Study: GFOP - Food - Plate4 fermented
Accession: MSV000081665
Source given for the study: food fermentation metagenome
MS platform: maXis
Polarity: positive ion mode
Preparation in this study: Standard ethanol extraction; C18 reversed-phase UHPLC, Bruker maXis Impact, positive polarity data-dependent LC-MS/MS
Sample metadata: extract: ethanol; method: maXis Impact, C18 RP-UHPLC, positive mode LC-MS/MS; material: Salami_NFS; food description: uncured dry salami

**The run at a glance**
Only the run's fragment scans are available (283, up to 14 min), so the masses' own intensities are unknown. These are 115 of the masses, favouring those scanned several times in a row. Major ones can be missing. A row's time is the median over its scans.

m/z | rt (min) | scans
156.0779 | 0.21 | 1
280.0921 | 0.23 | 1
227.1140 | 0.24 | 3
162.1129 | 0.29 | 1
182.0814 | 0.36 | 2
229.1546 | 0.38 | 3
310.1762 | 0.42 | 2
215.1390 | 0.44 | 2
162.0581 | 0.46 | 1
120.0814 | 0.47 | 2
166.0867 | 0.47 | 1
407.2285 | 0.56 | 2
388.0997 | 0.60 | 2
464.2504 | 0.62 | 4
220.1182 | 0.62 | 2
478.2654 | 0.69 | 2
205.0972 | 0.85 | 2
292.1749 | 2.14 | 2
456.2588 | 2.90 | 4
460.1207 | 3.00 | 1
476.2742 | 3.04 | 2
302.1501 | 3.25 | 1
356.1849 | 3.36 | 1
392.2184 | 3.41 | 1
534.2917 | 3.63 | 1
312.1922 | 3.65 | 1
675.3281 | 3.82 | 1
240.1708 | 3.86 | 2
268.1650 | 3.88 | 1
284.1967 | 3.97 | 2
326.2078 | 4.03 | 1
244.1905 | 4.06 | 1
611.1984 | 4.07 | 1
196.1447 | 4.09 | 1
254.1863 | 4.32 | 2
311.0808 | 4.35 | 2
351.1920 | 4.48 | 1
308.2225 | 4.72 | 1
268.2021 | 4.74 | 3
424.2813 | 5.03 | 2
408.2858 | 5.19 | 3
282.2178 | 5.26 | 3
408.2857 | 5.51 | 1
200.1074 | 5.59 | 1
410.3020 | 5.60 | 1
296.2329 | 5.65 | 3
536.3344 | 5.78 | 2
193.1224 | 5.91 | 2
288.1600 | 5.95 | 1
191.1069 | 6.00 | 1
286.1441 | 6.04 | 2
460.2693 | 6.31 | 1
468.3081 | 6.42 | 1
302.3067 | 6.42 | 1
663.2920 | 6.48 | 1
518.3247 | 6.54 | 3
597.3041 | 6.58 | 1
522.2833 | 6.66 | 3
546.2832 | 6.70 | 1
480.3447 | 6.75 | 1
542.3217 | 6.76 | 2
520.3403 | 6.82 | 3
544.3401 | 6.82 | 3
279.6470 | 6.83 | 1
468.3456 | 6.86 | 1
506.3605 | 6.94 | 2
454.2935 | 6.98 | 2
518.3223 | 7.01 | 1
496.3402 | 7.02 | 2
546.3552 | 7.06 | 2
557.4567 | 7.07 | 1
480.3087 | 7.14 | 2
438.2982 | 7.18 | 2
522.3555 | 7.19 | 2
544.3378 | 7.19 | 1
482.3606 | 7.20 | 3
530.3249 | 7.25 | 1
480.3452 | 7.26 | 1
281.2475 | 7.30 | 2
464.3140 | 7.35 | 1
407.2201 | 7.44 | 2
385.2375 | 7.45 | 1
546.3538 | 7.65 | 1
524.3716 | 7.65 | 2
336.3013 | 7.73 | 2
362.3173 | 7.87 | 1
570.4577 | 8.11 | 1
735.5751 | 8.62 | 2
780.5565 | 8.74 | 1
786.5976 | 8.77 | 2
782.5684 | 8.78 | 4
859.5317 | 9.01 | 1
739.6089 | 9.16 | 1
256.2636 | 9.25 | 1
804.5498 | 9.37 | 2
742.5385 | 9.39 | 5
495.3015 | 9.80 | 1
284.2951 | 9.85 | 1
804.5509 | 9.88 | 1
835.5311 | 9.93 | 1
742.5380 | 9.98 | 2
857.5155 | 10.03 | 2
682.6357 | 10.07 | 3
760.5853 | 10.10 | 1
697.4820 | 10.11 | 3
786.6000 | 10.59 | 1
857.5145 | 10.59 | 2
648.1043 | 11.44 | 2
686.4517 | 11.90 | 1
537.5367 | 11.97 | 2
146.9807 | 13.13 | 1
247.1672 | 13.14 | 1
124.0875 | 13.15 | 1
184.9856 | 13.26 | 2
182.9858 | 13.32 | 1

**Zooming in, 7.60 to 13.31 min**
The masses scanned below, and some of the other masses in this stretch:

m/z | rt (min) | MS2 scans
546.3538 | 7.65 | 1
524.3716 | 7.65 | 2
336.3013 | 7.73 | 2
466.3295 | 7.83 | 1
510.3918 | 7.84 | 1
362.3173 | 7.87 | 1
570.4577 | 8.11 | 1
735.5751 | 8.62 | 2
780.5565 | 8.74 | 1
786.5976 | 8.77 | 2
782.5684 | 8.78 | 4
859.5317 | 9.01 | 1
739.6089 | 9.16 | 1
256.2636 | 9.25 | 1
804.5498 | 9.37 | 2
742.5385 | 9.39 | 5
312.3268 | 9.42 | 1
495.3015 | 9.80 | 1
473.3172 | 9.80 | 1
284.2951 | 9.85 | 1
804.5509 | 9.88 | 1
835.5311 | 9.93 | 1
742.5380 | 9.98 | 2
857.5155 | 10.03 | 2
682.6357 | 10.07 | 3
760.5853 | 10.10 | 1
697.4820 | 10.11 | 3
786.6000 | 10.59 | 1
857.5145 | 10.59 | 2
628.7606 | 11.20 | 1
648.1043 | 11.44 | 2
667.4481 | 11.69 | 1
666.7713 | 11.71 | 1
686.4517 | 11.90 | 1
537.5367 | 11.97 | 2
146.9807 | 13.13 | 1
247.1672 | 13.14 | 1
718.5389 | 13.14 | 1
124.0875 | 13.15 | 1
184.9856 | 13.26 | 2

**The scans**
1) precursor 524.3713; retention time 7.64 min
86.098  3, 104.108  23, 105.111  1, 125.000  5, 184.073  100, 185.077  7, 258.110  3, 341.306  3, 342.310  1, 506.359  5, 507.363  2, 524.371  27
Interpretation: Lipid: LPC 18:0 (C26H54NO7P, [M+H]+).
Annotated peaks:
  104.108 = C5H14NO+
  125.000 = C2H6O4P+
  184.073 = C5H15NO4P+
  524.371 = precursor

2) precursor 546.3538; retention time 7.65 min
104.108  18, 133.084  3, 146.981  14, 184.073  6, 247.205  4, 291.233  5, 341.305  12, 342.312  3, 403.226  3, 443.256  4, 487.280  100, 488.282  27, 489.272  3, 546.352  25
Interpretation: Appears at about the same time as scan 1, and the two masses fit one molecule, C26H54NO7P, as [M+H]+ there and [M+Na]+ here. [M+Na]+ of C26H54NO7P. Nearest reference: LPC 18:0; the fit is partial. The spectrum gives chain length, not branching or attachment site.
Annotated peaks:
  104.108 = C5H14NO+
  341.305 = C21H41O3+
  487.280 = C23H45NaO7P+ (loss of C3H9N)
  546.352 = precursor

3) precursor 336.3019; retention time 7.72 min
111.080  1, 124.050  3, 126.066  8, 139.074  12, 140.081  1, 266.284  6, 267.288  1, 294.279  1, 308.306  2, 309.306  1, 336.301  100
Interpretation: Likely formula C20H37N3O ([M+H]+, ion C20H38N3O+). (p = 0.76).
Annotated peaks:
  111.080 = C7H11O+
  124.050 = C5H6N3O+
  126.066 = C5H8N3O+
  139.074 = C6H9N3O+•
  266.284 = C18H36N+ (loss of C2H2N2O)
  308.306 = C19H38N3+ (loss of CO)
  336.301 = precursor

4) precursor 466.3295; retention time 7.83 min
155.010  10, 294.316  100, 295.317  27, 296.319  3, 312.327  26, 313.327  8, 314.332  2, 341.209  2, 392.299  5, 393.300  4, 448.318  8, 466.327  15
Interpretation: Likely formula C23H48NO6P ([M+H]+, ion C23H49NO6P+). (p = 0.98).
Annotated peaks:
  155.010 = C3H8O5P+
  294.316 = C20H40N+
  312.327 = C20H42NO+
  466.327 = precursor
Structure candidates for C23H48NO6P [M+H]+, most likely first:
  0.09 CCCCCCCCC=CCCCCCCCCNCCOP(=O)(O)OCC(O)CO (in silico)
  0.91 not listed

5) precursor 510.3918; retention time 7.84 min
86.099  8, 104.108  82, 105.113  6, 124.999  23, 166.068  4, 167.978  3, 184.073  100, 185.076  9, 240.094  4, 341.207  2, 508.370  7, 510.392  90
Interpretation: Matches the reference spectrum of LPC O-18:0: C26H56NO6P, ion [M+H]+.
Annotated peaks:
  104.108 = C5H14NO+
  510.392 = precursor

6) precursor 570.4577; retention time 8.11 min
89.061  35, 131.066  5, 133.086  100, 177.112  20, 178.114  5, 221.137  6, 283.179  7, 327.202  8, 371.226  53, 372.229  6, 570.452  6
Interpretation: Likely formula C29H60O9 ([M+NH4]+, ion C29H64NO9+). (p = 0.94).
Annotated peaks:
  89.061 = C4H9O2+
  133.086 = C6H13O3+
  177.112 = C8H17O4+
  327.202 = C14H31O8+
Structure candidates for C29H60O9 [M+NH4]+, most likely first:
  0.26 CCCCCCCCCCCC(C)OCCOCCOCCOCCOCCOCCOCCOCCO
  0.14 CCCCCCCCCCCCCOCCOCCOCCOCCOCCOCCOCCOCCO
  0.04 CCCCCCCCCCC(CC)OCCOCCOCCOCCOCCOCCOCCOCCO (in silico)
  0.03 CCCCCCC(CCCCCC)OCCOCCOCCOCCOCCOCCOCCOCCO (in silico)
  0.53 not listed

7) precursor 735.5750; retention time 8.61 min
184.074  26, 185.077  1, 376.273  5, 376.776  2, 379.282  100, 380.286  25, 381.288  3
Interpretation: The ion is C42H80NaO8+. (p = 0.95).
Annotated peaks:
  379.282 = C21H40NaO4+

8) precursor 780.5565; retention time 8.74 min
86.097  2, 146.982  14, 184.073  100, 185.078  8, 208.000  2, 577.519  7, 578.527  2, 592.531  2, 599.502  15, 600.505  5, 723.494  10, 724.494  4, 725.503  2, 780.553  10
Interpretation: Lipid PC 36:5 (C44H78NO8P, [M+H]+); chains and positions are not fixed. (p = 0.98).
Annotated peaks:
  184.073 = C5H15NO4P+
  577.519 = C37H69O4+
  780.553 = precursor

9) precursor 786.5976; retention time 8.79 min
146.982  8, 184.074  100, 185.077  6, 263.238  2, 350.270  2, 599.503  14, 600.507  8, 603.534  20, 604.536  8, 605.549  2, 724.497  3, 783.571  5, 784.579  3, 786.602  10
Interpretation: The ion is C44H85NO8P+. (p = 0.99).
Annotated peaks:
  184.074 = C5H15NO4P+
  603.534 = C39H71O4+
  786.602 = precursor

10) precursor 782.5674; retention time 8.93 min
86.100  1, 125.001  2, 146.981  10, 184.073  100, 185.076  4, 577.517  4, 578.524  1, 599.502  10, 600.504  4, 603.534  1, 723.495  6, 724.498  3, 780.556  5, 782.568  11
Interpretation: Lipid PC 34:1 (C42H82NO8P, [M+Na]+), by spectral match.
Annotated peaks:
  146.981 = C2H5NaO4P+
  577.517 = C35H70NaO4+
  599.502 = C37H68NaO4+
  782.568 = precursor

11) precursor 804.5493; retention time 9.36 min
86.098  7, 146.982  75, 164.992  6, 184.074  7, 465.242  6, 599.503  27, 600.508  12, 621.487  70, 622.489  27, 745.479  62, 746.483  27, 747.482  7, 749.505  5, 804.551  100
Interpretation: Tentatively the lipid PC 36:4 (C44H80NO8P, [M+Na]+). (p = 0.59).
Annotated peaks:
  86.098 = C5H12N+
  146.982 = C2H5NaO4P+
  164.992 = C2H7NaO5P+
  465.242 = C25H38O6P+
  745.479 = C41H71NaO8P+ (loss of C3H9N)
  804.551 = precursor

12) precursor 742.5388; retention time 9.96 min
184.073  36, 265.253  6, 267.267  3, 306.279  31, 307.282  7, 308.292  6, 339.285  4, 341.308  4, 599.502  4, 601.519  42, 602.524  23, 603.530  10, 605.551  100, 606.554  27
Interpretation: The ion is C41H77NO8P+. (p = 0.98).
Annotated peaks:
  184.073 = C5H15NO4P+
  265.253 = C18H33O+
  306.279 = C20H36NO+
  601.519 = C39H69O4+
  605.551 = C39H73O4+

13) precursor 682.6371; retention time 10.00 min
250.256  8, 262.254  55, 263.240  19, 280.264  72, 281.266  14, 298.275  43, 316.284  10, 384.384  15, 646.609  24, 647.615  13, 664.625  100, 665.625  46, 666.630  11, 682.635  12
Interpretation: Likely formula C42H83NO5 ([M+H]+, ion C42H84NO5+). (p = 0.90). Likely class: Sphingolipids. This scan alone may not settle the call.
Annotated peaks:
  262.254 = C18H32N+
  280.264 = C18H34NO+
  298.275 = C18H36NO2+
  384.384 = C24H50NO2+
  664.625 = C42H82NO4+ (loss of H2O)
  682.635 = precursor

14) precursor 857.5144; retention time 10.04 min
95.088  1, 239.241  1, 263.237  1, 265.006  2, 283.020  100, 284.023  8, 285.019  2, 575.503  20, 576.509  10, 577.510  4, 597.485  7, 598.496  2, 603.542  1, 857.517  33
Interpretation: Likely formula C43H79O13P ([M+Na]+, ion C43H79NaO13P+). (p = 0.99).
Annotated peaks:
  283.020 = C6H13NaO9P+
  575.503 = C35H68NaO4+
  857.517 = precursor

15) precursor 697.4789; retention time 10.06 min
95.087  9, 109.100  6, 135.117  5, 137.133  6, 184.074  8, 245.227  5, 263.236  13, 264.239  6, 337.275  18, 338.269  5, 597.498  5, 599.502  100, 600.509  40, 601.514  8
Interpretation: Probably PA 34:1, C37H71O8P, as [M+Na]+. Another ion of the same compound would help confirm this. (p = 0.81).
Annotated peaks:
  135.117 = C10H15+
  137.133 = C10H17+
  245.227 = C18H29+
  263.236 = C16H32NaO+
  337.275 = C21H37O3+
  599.502 = C37H68NaO4+ (loss of H3PO4)

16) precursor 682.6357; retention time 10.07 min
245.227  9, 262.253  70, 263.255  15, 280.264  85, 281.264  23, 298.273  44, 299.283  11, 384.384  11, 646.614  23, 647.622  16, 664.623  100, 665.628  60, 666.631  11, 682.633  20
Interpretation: The ion is C42H84NO5+.

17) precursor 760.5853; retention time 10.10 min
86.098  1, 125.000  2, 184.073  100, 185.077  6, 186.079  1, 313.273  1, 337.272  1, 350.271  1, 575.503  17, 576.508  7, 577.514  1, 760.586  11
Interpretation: PC 34:1, C42H82NO8P, [M+H]+; phosphatidylcholine by its class-specific fragments.
Annotated peaks:
  184.073 = C5H15NO4P+
  760.586 = precursor

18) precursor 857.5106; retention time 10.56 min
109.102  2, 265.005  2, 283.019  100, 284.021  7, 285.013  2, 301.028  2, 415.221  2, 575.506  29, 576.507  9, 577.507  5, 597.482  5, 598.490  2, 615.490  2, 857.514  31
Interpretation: Likely formula C43H79O13P ([M+Na]+, ion C43H79NaO13P+). (p = 0.99).
Annotated peaks:
  283.019 = C6H13NaO9P+
  575.506 = C37H67O4+
  577.507 = C33H69O7+
  857.514 = precursor

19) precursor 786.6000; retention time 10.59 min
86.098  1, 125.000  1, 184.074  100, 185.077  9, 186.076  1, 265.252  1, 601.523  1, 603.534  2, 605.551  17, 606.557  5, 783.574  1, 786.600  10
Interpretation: Fragments are those of a phosphatidylcholine. Mass fits PC 36:2, C44H84NO8P, as [M+H]+. Sum composition; the individual chains are not resolved.
Annotated peaks:
  184.074 = C5H15NO4P+
  605.551 = C39H73O4+
  786.600 = precursor

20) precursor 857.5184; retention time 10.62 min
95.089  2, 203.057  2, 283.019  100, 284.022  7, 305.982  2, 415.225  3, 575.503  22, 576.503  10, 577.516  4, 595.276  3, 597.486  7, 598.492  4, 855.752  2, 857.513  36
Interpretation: The ion is C43H79NaO13P+.

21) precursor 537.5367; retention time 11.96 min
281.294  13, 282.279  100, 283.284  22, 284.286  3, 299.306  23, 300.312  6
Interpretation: Tentatively N-[2-(hexadecanoylamino)ethyl]hexadecanamide, CCCCCCCCCCCCCCCC(=O)NCCNC(=O)CCCCCCCCCCCCCCC or a related isomer (C34H68N2O2, [M+H]+). (p = 0.68).
Annotated peaks:
  282.279 = C18H36NO+
  299.306 = C18H39N2O+

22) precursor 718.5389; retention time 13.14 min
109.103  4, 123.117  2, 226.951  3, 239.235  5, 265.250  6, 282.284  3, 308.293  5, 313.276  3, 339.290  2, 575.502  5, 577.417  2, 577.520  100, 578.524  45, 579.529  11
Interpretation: Lipid: PE 34:1 (C39H76NO8P, [M+H]+).
Annotated peaks:
  577.520 = C37H69O4+

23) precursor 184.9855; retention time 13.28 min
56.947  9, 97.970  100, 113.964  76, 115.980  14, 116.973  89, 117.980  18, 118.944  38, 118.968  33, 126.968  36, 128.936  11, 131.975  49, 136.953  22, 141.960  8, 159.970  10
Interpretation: Reads as inorganic or metal-containing ion. (p = 0.80)

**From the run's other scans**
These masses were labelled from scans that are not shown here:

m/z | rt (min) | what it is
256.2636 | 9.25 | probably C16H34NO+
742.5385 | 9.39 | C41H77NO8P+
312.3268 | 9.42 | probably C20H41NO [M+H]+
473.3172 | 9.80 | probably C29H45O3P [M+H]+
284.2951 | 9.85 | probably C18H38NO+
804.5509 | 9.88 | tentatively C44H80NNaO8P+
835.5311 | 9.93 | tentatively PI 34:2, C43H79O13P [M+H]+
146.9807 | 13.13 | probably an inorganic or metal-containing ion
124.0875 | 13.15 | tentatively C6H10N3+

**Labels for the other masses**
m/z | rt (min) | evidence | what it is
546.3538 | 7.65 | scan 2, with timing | probably [M+Na]+ of the molecule that gives 524.3716 (LPC 18:0)
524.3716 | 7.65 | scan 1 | LPC 18:0, C26H54NO7P [M+H]+
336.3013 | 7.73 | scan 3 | probably C20H37N3O [M+H]+
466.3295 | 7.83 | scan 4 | probably C23H48NO6P [M+H]+
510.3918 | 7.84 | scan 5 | putatively LPC O-18:0, C26H56NO6P [M+H]+
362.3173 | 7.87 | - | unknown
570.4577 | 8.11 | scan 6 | probably C29H60O9 [M+NH4]+
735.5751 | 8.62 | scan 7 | C42H80NaO8+
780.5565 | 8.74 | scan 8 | PC 36:5, C44H78NO8P [M+H]+
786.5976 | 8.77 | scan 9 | C44H85NO8P+
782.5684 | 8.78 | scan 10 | putatively PC 34:1, C42H82NO8P [M+Na]+
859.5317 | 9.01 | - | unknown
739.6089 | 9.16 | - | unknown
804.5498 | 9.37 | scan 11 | tentatively PC 36:4, C44H80NO8P [M+Na]+
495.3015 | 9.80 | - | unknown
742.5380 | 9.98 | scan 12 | C41H77NO8P+
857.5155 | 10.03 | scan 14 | probably C43H79O13P [M+Na]+
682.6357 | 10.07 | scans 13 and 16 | probably C42H83NO5 [M+H]+
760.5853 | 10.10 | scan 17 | PC 34:1, C42H82NO8P [M+H]+
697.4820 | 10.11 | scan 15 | likely PA 34:1, C37H71O8P [M+Na]+
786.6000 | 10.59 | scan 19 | PC 36:2, C44H84NO8P [M+H]+
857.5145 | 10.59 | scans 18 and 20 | probably C43H79O13P [M+Na]+
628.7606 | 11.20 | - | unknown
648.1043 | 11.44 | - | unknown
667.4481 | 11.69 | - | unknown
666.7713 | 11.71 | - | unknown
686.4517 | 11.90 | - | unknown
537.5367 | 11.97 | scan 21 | tentatively N-[2-(hexadecanoylamino)ethyl]hexadecanamide or an isomer, C34H68N2O2 [M+H]+, usually a lab contaminant
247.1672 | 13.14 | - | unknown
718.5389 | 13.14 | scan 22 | PE 34:1, C39H76NO8P [M+H]+
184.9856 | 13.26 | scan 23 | probably an inorganic or metal-containing ion

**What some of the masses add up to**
- At 7.65 min, 2 masses probably come from one molecule, LPC 18:0 (C26H54NO7P): 524.3716 [M+H]+ and 546.3538 [M+Na]+.